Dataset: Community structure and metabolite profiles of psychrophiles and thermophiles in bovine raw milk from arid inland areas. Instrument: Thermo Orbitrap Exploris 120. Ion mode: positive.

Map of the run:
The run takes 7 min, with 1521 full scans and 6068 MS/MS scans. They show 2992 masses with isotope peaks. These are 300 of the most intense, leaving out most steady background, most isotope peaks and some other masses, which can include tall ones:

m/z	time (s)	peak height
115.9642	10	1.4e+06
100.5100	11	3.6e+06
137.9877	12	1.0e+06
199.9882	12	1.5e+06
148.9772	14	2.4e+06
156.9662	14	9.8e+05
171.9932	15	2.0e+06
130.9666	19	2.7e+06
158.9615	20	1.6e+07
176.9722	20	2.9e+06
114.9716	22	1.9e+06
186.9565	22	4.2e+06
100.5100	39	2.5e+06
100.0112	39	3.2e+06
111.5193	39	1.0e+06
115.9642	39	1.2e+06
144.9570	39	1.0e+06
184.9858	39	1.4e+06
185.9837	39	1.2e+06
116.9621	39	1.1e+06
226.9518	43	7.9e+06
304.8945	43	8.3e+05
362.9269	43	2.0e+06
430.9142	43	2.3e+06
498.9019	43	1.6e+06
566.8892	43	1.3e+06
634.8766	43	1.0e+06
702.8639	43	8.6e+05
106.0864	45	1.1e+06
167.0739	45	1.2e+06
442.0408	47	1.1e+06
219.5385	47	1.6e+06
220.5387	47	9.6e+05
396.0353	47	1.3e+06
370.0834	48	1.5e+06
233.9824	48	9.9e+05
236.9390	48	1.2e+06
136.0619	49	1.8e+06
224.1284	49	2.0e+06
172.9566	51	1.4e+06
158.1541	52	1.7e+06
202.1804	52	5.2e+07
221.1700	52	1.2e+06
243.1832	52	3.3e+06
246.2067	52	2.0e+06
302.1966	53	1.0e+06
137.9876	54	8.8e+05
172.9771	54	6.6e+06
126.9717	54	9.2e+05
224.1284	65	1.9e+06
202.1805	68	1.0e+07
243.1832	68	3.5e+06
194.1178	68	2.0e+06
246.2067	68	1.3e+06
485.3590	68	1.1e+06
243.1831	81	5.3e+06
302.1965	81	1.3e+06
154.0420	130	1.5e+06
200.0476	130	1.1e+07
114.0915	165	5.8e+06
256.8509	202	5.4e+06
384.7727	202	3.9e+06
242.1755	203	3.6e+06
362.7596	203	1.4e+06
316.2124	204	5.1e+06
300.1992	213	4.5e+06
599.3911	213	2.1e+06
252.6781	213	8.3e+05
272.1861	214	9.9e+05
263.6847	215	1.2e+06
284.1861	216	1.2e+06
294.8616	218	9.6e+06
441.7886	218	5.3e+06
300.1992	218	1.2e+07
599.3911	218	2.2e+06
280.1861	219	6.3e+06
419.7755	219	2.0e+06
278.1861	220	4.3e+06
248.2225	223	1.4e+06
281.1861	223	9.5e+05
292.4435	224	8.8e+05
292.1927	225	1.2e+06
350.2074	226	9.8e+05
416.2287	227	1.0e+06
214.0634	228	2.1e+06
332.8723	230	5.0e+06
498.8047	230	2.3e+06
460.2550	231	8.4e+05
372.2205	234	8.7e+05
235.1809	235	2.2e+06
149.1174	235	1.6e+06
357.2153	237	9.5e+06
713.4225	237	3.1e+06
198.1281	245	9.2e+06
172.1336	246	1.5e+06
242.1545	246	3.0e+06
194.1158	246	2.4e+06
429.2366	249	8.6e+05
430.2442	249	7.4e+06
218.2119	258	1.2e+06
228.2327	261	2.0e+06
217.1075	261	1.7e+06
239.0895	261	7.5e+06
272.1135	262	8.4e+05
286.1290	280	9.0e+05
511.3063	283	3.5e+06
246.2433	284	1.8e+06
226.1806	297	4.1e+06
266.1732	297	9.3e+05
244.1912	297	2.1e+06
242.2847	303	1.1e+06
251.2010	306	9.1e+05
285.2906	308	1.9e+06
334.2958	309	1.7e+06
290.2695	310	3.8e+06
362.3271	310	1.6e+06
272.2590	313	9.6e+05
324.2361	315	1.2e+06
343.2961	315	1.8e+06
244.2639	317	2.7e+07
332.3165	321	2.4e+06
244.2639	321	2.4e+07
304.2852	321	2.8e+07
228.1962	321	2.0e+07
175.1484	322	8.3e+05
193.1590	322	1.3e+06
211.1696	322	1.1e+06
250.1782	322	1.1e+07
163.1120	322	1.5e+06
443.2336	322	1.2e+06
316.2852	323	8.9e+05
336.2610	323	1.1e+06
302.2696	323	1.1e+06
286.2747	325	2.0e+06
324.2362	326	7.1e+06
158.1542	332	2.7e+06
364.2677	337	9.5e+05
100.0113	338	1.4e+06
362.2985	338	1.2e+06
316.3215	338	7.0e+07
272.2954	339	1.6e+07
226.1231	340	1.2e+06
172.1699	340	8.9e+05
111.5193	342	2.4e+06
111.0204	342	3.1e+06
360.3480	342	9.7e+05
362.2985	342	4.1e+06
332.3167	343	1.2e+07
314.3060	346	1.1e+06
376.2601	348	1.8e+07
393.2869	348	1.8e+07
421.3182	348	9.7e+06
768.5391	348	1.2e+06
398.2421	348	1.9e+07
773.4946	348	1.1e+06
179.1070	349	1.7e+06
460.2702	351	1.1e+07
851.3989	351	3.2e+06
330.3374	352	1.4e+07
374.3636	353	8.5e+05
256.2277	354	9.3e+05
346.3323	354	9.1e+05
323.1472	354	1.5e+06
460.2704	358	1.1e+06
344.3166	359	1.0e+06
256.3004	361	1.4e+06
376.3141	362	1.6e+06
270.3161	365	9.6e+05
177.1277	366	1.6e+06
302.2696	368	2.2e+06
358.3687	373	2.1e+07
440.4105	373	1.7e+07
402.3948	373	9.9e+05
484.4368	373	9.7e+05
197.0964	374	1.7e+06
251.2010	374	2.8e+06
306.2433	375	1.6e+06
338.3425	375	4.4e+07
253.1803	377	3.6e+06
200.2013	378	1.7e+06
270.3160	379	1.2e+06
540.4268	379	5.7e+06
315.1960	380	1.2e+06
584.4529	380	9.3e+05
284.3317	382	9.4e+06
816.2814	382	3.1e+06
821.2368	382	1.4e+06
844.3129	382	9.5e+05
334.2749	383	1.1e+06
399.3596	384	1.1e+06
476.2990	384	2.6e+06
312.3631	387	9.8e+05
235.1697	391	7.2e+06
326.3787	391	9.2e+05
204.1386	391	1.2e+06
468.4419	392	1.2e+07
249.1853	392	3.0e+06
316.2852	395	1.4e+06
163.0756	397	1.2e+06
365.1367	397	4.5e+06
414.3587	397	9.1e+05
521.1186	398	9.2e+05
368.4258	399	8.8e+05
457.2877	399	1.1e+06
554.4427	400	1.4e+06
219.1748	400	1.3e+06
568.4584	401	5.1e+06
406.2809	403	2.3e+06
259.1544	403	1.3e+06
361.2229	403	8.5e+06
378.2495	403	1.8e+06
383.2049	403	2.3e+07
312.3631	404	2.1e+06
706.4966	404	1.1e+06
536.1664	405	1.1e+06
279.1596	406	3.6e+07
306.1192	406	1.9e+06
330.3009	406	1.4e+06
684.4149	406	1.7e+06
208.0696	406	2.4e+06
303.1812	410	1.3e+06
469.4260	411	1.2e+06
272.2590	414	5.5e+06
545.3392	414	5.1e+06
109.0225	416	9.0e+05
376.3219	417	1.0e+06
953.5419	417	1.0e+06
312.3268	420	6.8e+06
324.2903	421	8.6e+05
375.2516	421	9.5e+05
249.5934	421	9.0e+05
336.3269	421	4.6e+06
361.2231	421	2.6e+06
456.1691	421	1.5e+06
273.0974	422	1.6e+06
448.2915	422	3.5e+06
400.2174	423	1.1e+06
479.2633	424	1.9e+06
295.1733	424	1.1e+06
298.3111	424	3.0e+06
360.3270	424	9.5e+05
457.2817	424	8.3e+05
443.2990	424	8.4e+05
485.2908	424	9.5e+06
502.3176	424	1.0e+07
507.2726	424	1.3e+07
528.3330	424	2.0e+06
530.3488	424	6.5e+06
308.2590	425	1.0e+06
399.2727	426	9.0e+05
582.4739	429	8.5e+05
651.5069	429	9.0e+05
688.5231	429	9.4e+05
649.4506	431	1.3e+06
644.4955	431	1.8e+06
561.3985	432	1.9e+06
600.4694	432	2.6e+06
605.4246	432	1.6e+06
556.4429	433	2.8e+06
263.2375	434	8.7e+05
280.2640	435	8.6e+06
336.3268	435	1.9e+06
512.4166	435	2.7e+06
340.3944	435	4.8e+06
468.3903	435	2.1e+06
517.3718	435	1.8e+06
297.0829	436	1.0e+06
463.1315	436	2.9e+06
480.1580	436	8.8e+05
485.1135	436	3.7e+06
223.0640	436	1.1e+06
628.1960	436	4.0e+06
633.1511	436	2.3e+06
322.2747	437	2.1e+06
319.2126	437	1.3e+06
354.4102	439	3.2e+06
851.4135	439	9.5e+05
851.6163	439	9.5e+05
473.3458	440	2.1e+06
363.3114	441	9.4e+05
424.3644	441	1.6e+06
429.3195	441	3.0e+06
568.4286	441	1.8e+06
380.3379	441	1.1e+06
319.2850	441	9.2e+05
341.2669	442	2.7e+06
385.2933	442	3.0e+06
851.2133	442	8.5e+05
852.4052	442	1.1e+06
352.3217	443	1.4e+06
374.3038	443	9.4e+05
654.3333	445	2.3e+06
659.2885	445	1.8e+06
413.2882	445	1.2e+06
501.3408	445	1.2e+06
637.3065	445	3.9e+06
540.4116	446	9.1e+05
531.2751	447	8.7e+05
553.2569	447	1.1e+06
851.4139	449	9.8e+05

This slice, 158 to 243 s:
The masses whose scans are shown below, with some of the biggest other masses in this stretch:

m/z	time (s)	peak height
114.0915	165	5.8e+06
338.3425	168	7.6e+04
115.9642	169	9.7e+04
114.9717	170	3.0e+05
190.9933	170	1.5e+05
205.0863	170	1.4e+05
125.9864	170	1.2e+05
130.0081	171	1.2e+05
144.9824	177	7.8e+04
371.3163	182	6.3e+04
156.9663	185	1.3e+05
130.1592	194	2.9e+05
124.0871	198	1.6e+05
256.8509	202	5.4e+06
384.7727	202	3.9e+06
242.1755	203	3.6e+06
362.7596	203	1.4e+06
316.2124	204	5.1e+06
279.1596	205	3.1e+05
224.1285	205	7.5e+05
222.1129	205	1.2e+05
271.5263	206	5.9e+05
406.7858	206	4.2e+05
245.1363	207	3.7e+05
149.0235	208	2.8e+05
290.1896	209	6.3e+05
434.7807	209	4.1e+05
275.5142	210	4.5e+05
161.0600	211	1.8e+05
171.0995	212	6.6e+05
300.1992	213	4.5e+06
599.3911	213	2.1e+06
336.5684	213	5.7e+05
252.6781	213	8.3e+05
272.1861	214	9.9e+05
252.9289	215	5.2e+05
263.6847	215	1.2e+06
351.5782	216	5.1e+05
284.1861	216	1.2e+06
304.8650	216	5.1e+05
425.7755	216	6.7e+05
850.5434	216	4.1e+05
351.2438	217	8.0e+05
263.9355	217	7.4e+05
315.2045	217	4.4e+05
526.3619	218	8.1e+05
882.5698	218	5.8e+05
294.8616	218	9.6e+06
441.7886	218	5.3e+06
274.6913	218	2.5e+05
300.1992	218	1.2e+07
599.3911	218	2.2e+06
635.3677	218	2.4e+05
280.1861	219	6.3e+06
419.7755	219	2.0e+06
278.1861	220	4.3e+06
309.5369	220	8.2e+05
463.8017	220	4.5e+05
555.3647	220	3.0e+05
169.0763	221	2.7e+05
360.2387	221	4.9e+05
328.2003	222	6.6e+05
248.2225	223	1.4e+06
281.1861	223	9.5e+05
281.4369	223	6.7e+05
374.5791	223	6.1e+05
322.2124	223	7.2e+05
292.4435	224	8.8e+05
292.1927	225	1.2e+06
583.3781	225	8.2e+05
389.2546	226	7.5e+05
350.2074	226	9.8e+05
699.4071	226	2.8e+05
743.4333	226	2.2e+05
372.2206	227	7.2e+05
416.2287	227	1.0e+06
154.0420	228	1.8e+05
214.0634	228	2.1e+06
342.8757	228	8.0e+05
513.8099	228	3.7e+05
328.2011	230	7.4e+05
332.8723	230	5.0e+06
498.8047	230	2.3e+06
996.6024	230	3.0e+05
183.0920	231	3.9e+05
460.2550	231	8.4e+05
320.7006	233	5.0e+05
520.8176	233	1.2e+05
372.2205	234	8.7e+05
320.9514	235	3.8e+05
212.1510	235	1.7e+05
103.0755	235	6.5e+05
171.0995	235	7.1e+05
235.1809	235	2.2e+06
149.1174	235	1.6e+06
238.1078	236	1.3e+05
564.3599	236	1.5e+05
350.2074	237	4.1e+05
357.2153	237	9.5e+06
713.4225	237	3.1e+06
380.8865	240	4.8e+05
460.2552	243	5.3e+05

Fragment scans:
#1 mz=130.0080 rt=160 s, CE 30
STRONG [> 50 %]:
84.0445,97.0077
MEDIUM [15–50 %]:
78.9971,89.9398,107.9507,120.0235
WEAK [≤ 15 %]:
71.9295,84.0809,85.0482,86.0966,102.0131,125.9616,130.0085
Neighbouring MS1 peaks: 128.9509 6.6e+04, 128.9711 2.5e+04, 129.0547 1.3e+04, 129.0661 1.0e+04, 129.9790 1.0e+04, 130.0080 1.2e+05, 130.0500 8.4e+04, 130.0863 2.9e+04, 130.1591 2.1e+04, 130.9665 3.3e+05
Reads as aluminium adduct ion (AlC3H5NO3+). The spectrum may be mixed.

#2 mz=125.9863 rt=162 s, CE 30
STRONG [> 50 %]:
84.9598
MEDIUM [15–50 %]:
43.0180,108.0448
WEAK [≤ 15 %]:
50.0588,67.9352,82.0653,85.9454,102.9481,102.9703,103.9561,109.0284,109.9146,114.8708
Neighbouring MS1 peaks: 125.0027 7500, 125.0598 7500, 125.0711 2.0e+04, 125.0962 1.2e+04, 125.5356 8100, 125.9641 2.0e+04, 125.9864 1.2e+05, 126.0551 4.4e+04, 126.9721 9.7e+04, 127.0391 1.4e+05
Likely inorganic or metal-containing ion.

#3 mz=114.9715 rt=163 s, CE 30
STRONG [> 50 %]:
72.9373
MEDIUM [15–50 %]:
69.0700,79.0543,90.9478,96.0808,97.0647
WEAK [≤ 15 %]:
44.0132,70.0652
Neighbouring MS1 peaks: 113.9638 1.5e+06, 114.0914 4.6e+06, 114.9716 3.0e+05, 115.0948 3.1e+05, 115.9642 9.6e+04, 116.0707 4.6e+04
Likely inorganic or metal-containing ion. This scan alone may not settle the call. The spectrum may be mixed.

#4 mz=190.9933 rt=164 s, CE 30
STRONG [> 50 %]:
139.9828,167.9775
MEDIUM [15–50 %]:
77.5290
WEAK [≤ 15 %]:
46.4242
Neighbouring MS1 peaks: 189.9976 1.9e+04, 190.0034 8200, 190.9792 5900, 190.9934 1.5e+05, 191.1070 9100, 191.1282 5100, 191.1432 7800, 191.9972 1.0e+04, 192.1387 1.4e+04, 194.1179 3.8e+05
Likely inorganic or metal-containing ion. This scan alone may not settle the call.

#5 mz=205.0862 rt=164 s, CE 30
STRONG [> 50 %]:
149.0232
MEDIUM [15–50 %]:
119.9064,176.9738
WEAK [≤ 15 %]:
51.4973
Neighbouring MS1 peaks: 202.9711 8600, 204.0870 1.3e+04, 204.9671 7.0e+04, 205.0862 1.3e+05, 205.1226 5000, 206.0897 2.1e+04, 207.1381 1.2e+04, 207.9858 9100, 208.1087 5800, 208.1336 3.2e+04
Composition C12H13O3+; not identified further.
Assigned peaks:
  m/z 149.0232 C8H5O3+ loss of C4H8
Candidates for C12H14O4 [M+H-H2O]+, with the chance of each:
  Monobutyl phthalate, CCCCOC(=O)c1ccccc1C(=O)O 18%
  other 82%

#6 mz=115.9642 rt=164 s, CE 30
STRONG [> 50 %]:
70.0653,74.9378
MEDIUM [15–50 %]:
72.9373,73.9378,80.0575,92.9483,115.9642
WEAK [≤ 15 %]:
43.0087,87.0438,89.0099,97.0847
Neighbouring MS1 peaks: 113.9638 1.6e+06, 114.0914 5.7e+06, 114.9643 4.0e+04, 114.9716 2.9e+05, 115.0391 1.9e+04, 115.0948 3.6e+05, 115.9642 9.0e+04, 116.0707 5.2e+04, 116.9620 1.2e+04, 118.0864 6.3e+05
Likely inorganic or metal-containing ion. This scan alone may not settle the call. The spectrum may be mixed.

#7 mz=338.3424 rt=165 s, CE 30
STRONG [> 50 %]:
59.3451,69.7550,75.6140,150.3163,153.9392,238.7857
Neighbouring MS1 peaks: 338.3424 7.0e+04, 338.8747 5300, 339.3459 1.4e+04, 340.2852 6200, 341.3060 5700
Ion formula probably C22H44NO+. This scan alone may not settle the call. Much of the strong signal is not assigned to this ion.

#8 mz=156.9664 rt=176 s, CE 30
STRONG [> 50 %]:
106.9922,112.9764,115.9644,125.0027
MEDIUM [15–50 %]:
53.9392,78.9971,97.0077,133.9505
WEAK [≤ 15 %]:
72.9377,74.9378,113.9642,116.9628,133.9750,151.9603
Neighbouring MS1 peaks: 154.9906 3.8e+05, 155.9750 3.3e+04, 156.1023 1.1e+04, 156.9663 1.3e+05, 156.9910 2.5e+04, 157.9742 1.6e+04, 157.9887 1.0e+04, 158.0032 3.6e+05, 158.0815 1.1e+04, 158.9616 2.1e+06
Likely inorganic or metal-containing ion.

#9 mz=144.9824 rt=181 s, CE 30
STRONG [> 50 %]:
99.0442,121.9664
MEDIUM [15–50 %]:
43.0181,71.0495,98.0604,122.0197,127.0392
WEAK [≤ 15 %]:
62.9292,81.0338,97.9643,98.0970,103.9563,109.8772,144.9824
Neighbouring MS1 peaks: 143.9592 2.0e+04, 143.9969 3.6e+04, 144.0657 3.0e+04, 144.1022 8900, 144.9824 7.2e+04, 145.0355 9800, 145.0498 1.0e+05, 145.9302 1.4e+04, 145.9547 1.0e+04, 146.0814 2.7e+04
Likely inorganic or metal-containing ion. This scan alone may not settle the call. The spectrum may be mixed.

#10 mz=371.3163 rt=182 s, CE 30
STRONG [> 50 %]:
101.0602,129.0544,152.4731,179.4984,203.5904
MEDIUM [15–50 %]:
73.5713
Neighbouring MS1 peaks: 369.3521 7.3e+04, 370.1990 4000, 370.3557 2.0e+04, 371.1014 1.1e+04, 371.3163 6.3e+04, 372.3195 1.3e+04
Composition C22H43O4+; not identified further. This scan alone may not settle the call. Much of the strong signal is not assigned to this ion.

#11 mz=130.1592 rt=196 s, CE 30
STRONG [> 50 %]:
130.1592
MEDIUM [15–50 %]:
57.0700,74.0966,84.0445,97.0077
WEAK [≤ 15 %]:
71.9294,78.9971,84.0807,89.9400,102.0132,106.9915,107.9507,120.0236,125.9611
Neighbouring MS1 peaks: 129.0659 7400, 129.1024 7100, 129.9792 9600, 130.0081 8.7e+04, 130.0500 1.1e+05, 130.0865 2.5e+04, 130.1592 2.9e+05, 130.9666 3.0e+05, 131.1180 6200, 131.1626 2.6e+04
Ion formula probably C8H20N+.

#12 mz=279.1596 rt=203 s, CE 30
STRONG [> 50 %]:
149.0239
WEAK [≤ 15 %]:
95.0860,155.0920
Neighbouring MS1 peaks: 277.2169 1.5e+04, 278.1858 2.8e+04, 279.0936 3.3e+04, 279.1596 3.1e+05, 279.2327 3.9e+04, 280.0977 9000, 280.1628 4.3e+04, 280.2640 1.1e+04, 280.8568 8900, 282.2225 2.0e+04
Composition C16H23O4+; not identified further. Class: Benzene and substituted derivatives.
Assigned peaks:
  m/z 149.0239 C8H5O3+
  m/z 95.0860 C7H11+
Candidates for C16H22O4 [M+H]+, with the chance of each:
  Dibutyl phthalate, CCCCOC(=O)c1ccccc1C(=O)OCCCC 34%
  Diisobutyl phthalate, CC(C)COC(=O)c1ccccc1C(=O)OCC(C)C 6%
  MEHP, CCCCC(CC)COC(=O)c1ccccc1C(=O)O 4%
  Octyl hydrogen phthalate, CCCCCCCCOC(=O)c1ccccc1C(=O)O 4%
  other 52%

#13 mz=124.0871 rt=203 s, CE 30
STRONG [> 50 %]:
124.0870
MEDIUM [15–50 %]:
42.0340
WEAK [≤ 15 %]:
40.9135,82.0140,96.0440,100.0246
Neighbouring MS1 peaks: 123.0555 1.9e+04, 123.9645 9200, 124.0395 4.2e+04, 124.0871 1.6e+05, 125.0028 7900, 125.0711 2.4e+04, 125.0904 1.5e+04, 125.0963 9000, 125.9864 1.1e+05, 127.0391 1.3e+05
Composition C6H10N3+; not identified further.
Assigned peaks:
  m/z 124.0870 precursor
  m/z 42.0340 C2H4N+ loss of C4H6N2
Candidates for C6H9N3 [M+H]+, with the chance of each:
  benzene-1,2,4-triamine, Nc1ccc(N)c(N)c1 15%
  3,3'-Iminobispropanenitrile, N#CCCNCCC#N 6%
  benzene-1,3,5-triamine, Nc1cc(N)cc(N)c1 6%
  2-amino-4,6-dimethylpyrimidine, Cc1cc(C)nc(N)n1 5%
  other 68%

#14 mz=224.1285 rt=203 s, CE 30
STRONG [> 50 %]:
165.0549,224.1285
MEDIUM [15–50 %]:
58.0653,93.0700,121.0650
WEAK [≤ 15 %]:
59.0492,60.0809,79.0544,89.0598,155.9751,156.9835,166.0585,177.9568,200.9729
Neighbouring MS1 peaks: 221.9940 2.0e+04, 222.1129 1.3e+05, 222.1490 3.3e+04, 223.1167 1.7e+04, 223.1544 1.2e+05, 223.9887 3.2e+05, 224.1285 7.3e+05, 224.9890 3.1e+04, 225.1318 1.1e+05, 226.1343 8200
Composition C12H18NO3+; not identified further.
Assigned peaks:
  m/z 224.1285 precursor
  m/z 165.0549 C9H9O3+ loss of C3H9N
  m/z 121.0650 C8H9O+
  m/z 93.0700 C7H9+
  m/z 79.0544 C6H7+
  m/z 60.0809 C3H10N+
  m/z 59.0492 C3H7O+
  m/z 58.0653 C3H8N+

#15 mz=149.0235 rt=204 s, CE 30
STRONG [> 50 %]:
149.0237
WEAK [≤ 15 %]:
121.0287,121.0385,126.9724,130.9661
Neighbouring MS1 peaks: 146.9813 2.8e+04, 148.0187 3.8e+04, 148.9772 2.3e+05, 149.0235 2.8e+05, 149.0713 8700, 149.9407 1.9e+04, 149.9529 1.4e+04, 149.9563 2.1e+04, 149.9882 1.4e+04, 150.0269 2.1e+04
Composition C8H5O3+; not identified further.
Assigned peaks:
  m/z 149.0237 precursor
  m/z 121.0287 C7H5O2+ loss of CO

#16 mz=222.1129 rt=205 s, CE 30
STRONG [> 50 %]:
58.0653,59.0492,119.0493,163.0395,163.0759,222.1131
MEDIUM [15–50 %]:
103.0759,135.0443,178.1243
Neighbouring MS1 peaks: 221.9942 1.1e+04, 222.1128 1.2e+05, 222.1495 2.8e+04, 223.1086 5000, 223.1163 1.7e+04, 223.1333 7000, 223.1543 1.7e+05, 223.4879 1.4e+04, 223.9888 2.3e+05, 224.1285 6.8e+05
Composition C12H16NO3+; not identified further.
Assigned peaks:
  m/z 222.1131 precursor
  m/z 163.0759 C10H11O2+ loss of C2H5NO
  m/z 163.0395 C9H7O3+ loss of C3H9N
  m/z 135.0443 C8H7O2+ loss of C4H9NO
  m/z 119.0493 C8H7O+
  m/z 103.0759 C5H11O2+
  m/z 59.0492 C3H7O+
  m/z 58.0653 C3H8N+

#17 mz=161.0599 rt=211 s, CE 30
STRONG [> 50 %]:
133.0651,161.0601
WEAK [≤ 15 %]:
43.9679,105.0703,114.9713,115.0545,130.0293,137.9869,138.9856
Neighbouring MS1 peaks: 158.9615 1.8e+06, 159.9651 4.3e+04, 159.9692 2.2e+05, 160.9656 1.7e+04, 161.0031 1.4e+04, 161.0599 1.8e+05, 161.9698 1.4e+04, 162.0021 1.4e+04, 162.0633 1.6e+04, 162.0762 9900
Ion formula probably C10H9O2+. The call may need more than this one scan.
Assigned peaks:
  m/z 161.0601 precursor
  m/z 133.0651 C9H9O+ loss of CO
  m/z 115.0545 C9H7+ loss of CH2O2
  m/z 105.0703 C8H9+ loss of C2O2

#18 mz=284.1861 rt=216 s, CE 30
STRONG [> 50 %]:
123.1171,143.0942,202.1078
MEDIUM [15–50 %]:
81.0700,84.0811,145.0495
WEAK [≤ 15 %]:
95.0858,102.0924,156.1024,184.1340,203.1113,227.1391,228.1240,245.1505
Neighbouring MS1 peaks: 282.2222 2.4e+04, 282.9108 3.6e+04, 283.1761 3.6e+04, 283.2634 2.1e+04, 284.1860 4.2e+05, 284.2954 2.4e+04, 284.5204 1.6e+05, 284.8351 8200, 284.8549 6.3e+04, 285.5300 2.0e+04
Likely multiply charged ion. This ion alone may not settle the call.

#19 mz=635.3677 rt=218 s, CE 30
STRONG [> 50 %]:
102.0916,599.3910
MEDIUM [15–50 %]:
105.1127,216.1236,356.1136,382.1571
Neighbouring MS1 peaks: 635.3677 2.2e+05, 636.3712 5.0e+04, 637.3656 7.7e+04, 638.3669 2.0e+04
Neutral losses: HCl to 599.3910. By mass alone: 102.0916 C5H12NO+.

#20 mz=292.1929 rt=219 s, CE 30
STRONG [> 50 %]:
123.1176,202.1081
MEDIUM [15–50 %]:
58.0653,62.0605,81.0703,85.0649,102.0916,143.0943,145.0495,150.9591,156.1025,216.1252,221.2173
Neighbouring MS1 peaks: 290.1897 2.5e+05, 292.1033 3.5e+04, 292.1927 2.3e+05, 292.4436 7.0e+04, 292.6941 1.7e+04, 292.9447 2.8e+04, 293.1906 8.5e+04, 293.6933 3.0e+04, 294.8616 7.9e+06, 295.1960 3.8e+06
By mass alone: 156.1025 C8H14NO2+, 123.1176 C9H15+, 102.0916 C5H12NO+, 85.0649 C5H9O+, 81.0703 C6H9+, 62.0605 C2H8NO+, 58.0653 C3H8N+.

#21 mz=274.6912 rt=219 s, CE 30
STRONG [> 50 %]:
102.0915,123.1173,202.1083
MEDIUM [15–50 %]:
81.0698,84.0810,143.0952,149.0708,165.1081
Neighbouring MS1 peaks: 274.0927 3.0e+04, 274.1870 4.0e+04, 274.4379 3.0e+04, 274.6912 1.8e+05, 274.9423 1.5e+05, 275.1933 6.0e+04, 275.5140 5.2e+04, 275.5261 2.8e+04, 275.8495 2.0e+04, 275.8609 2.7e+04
No annotation. The spectrum may be mixed.

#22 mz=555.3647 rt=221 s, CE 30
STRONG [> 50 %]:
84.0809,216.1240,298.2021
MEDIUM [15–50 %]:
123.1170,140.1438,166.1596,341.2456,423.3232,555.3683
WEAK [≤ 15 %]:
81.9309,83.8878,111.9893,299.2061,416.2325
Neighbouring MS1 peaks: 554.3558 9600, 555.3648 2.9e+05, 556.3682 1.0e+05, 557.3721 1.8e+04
Likely formula C29H50N2O8 ([M+H]+, ion C29H51N2O8+).
Assigned peaks:
  m/z 555.3683 precursor
  m/z 423.3232 C24H43N2O4+
  m/z 298.2021 C16H28NO4+
  m/z 216.1240 C10H18NO4+
  m/z 166.1596 C11H20N+
  m/z 140.1438 C9H18N+
  m/z 123.1170 C9H15+
  m/z 84.0809 C5H10N+

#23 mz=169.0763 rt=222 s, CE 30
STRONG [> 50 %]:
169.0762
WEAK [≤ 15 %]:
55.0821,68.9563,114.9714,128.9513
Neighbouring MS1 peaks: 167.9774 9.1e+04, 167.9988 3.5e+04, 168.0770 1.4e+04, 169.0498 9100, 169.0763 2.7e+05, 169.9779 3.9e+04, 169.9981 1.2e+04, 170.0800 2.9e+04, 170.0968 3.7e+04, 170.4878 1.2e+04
Ion formula probably C11H9N2+.

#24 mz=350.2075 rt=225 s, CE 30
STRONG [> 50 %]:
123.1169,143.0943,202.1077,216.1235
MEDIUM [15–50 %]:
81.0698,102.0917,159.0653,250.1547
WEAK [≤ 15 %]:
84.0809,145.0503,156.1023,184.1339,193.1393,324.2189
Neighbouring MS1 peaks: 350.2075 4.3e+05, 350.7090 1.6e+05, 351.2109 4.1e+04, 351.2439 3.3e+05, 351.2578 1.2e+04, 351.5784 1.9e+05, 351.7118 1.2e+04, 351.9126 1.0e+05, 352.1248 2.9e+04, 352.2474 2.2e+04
Likely multiply charged ion. This ion alone may not settle the call.

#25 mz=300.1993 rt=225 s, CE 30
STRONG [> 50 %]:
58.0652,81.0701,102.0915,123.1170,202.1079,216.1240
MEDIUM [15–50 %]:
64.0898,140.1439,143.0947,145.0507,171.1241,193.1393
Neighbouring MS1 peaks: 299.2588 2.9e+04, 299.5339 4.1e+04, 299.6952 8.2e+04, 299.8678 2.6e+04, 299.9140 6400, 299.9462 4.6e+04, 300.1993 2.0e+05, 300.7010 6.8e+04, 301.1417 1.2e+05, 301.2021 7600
By mass alone: 140.1439 C9H18N+, 123.1170 C9H15+, 102.0915 C5H12NO+, 81.0701 C6H9+, 58.0652 C3H8N+. Ranked ion formulas (unconfirmed): C16H30NO2S+, score 0.22. The spectrum may be mixed.

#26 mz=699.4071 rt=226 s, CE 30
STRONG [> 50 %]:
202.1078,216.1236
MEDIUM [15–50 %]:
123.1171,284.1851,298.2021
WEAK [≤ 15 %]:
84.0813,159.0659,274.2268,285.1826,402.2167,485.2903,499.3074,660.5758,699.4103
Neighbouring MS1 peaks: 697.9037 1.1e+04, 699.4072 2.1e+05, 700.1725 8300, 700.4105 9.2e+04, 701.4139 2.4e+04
By mass alone: 123.1171 C9H15+, 84.0813 C5H10N+.

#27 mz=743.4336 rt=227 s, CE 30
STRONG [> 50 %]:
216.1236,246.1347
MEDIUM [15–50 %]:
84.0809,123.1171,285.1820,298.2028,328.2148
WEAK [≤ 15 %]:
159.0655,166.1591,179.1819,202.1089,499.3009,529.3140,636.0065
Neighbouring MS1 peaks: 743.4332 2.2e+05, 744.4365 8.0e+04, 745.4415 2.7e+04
By mass alone: 166.1591 C11H20N+, 159.0655 C7H11O4+, 123.1171 C9H15+, 84.0809 C5H10N+. Possible markers: 84.0809 (lysine or pipecolate immonium). Ranked ion formulas (unconfirmed): C37H63N2O13+, score 0.29.

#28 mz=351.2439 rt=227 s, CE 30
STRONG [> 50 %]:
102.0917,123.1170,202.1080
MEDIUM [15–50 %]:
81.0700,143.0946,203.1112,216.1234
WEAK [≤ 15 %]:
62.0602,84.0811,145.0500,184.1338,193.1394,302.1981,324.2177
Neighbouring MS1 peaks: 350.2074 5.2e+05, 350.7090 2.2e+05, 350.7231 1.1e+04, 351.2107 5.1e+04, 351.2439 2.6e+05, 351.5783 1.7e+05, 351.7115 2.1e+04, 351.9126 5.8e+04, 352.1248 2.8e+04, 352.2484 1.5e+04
By mass alone: 145.0500 C6H9O4+, 123.1170 C9H15+, 102.0917 C5H12NO+, 84.0811 C5H10N+, 81.0700 C6H9+, 62.0602 C2H8NO+. The spectrum may be mixed.

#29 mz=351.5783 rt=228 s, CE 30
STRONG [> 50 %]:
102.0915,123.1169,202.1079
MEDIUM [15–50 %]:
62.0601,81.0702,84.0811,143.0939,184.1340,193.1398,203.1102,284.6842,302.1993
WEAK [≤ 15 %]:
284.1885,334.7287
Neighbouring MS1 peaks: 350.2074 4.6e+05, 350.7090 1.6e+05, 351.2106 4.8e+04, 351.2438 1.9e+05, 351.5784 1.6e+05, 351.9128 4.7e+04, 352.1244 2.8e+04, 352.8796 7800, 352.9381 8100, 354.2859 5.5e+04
By mass alone: 123.1169 C9H15+, 102.0915 C5H12NO+, 84.0811 C5H10N+, 81.0702 C6H9+, 62.0601 C2H8NO+. Possible markers: 84.0811 (lysine or pipecolate immonium). The spectrum may be mixed.

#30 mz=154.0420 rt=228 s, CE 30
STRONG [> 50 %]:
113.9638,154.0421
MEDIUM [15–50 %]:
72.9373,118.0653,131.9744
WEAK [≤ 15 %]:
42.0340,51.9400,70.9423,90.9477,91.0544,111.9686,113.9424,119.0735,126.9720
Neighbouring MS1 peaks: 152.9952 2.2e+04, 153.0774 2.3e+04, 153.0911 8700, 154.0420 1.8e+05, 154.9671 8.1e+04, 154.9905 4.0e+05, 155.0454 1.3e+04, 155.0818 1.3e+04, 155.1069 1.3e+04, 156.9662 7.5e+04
Composition C8H9ClN+; not identified further. Possibly formed in the source. Much of the strong signal is not assigned to this ion.

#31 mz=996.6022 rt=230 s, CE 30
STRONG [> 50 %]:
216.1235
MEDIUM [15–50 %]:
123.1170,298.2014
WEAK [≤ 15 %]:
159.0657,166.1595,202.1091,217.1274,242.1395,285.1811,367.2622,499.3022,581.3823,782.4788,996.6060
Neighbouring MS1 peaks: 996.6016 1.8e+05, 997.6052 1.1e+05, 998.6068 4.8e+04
By mass alone: 166.1595 C11H20N+, 159.0657 C7H11O4+, 123.1170 C9H15+.

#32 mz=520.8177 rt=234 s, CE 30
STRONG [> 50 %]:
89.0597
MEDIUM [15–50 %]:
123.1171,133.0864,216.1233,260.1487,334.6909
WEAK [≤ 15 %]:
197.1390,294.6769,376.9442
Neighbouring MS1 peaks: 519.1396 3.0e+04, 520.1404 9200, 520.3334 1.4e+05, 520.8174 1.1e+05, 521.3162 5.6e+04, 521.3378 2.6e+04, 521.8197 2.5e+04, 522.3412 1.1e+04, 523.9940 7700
By mass alone: 133.0864 C6H13O3+, 123.1171 C9H15+, 89.0597 C4H9O2+. Possible markers: 133.0864 (polyethylene glycol unit), 89.0597 (polyethylene glycol unit). The spectrum may be mixed.

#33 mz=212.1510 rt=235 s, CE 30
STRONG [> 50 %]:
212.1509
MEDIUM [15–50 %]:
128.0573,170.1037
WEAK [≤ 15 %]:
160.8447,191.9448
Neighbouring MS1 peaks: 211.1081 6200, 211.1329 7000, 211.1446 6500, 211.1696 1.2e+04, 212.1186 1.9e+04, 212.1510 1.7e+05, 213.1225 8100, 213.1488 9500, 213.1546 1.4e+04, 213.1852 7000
[M+H]+ of C9H17N5O; best candidate, uncertain: Atraton, CCNc1nc(NC(C)C)nc(OC)n1. Class: Triazines.
Assigned peaks:
  m/z 212.1509 precursor
  m/z 170.1037 C6H12N5O+ loss of C3H6
Candidates for C9H17N5O [M+H]+, with the chance of each:
  Atraton, CCNc1nc(NC(C)C)nc(OC)n1 51%
  other 49%

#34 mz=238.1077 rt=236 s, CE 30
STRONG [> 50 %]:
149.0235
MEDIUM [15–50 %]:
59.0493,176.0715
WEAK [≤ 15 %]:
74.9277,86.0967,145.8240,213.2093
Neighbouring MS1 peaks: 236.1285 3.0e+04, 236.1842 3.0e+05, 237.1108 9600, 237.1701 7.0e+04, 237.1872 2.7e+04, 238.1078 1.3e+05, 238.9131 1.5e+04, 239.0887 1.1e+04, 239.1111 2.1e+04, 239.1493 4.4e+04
Ion formula probably C12H16NO4+.
Assigned peaks:
  m/z 176.0715 C10H10NO2+ loss of C2H6O2
  m/z 149.0235 C8H5O3+ loss of C4H11NO
  m/z 86.0967 C5H12N+
  m/z 59.0493 C3H7O+

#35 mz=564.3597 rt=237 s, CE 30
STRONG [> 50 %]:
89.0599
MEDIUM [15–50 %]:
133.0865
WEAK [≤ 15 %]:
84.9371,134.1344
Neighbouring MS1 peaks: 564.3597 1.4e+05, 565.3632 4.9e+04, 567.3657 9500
Likely dodecaethylene glycol, OCCOCCOCCOCCOCCOCCOCCOCCOCCOCCOCCOCCO (C24H50O13, [M+NH4]+).
Assigned peaks:
  m/z 133.0865 C6H13O3+ (*CCOCCOCCO)
  m/z 89.0599 C4H9O2+ (*CCOCCO)
Candidates for C24H50O13 [M+NH4]+, with the chance of each:
  dodecaethylene glycol, OCCOCCOCCOCCOCCOCCOCCOCCOCCOCCOCCOCCO 83%
  other 17%

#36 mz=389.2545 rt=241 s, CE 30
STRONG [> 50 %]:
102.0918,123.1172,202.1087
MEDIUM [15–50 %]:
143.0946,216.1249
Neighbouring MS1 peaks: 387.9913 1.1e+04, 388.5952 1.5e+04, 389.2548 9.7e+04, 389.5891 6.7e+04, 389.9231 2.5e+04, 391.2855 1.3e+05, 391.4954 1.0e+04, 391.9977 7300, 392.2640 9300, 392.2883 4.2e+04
By mass alone: 123.1172 C9H15+, 102.0918 C5H12NO+. The spectrum may be mixed.

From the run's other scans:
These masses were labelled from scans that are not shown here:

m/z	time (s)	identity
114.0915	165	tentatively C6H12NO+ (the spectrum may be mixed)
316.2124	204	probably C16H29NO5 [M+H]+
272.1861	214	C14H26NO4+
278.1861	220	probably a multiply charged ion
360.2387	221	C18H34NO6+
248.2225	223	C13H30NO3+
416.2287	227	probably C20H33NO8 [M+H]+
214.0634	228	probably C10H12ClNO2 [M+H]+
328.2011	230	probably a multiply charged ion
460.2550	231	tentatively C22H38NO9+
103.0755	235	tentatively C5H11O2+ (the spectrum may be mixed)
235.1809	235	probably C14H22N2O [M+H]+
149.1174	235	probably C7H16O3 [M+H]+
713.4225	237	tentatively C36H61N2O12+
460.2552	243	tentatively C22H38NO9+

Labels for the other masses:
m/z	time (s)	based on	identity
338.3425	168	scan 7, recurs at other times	tentatively C22H44NO+ (the spectrum may be mixed) (perhaps background, or a peak's tail)
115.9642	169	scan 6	probably an inorganic or metal-containing ion
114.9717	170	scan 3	probably an inorganic or metal-containing ion
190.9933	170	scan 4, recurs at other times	probably an inorganic or metal-containing ion (perhaps background, or a peak's tail)
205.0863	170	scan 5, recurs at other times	C12H13O3+ (perhaps background, or a peak's tail)
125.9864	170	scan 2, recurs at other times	probably an inorganic or metal-containing ion (perhaps background, or a peak's tail)
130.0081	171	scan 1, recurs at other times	probably an aluminium adduct ion (perhaps background, or a peak's tail)
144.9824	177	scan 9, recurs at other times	probably an inorganic or metal-containing ion (perhaps background, or a peak's tail)
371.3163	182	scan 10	probably C22H43O4+ (the spectrum may be mixed)
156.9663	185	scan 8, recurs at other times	probably an inorganic or metal-containing ion (perhaps background, or a peak's tail)
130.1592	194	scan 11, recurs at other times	tentatively C8H20N+ (perhaps background, or a peak's tail)
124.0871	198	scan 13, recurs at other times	C6H10N3+ (perhaps background, or a peak's tail)
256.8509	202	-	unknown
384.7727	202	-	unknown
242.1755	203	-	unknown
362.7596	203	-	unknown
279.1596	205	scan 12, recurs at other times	C16H23O4+ (perhaps background, or a peak's tail)
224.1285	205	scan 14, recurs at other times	C12H18NO3+ (perhaps background, or a peak's tail)
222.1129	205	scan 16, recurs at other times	C12H16NO3+ (perhaps background, or a peak's tail)
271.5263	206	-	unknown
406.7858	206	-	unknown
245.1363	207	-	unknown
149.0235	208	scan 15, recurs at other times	C8H5O3+ (perhaps background, or a peak's tail)
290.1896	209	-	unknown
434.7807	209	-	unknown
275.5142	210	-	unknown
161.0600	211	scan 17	tentatively C10H9O2+
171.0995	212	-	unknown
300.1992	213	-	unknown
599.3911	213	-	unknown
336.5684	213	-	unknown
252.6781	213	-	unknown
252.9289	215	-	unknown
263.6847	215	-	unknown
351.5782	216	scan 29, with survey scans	probably an isotope peak of 351.2438
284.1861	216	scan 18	probably a multiply charged ion
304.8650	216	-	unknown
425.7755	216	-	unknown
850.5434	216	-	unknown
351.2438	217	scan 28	unknown
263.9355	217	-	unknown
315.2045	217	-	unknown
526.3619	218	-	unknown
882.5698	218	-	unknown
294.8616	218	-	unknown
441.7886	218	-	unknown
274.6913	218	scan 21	unknown
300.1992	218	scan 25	unknown
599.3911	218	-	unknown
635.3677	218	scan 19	unknown
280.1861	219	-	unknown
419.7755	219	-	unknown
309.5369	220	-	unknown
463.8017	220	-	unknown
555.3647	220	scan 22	probably C29H50N2O8 [M+H]+
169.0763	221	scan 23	tentatively C11H9N2+
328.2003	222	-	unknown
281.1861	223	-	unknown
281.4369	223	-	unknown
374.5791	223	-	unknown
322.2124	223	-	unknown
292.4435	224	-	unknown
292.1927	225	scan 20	unknown
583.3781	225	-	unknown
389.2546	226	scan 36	unknown
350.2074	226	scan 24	probably a multiply charged ion
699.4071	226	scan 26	unknown
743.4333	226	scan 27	unknown
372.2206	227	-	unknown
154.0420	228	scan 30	probably C8H9ClN+ (the spectrum may be mixed)
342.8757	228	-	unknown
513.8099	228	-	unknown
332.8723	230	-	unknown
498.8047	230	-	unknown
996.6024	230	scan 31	unknown
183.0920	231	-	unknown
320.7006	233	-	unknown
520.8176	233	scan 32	unknown
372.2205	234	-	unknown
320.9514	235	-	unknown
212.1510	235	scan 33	tentatively Atraton, C9H17N5O [M+H]+
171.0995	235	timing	probably [M+Na]+ of the molecule that gives 149.1174 (C7H16O3)
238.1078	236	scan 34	tentatively C12H16NO4+
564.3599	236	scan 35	likely dodecaethylene glycol, C24H50O13 [M+NH4]+, usually a lab contaminant
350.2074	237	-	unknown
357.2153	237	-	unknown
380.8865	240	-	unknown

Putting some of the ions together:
- At 235 s, 2 masses probably come from one molecule, C7H16O3: 149.1174 [M+H]+ and 171.0995 [M+Na]+.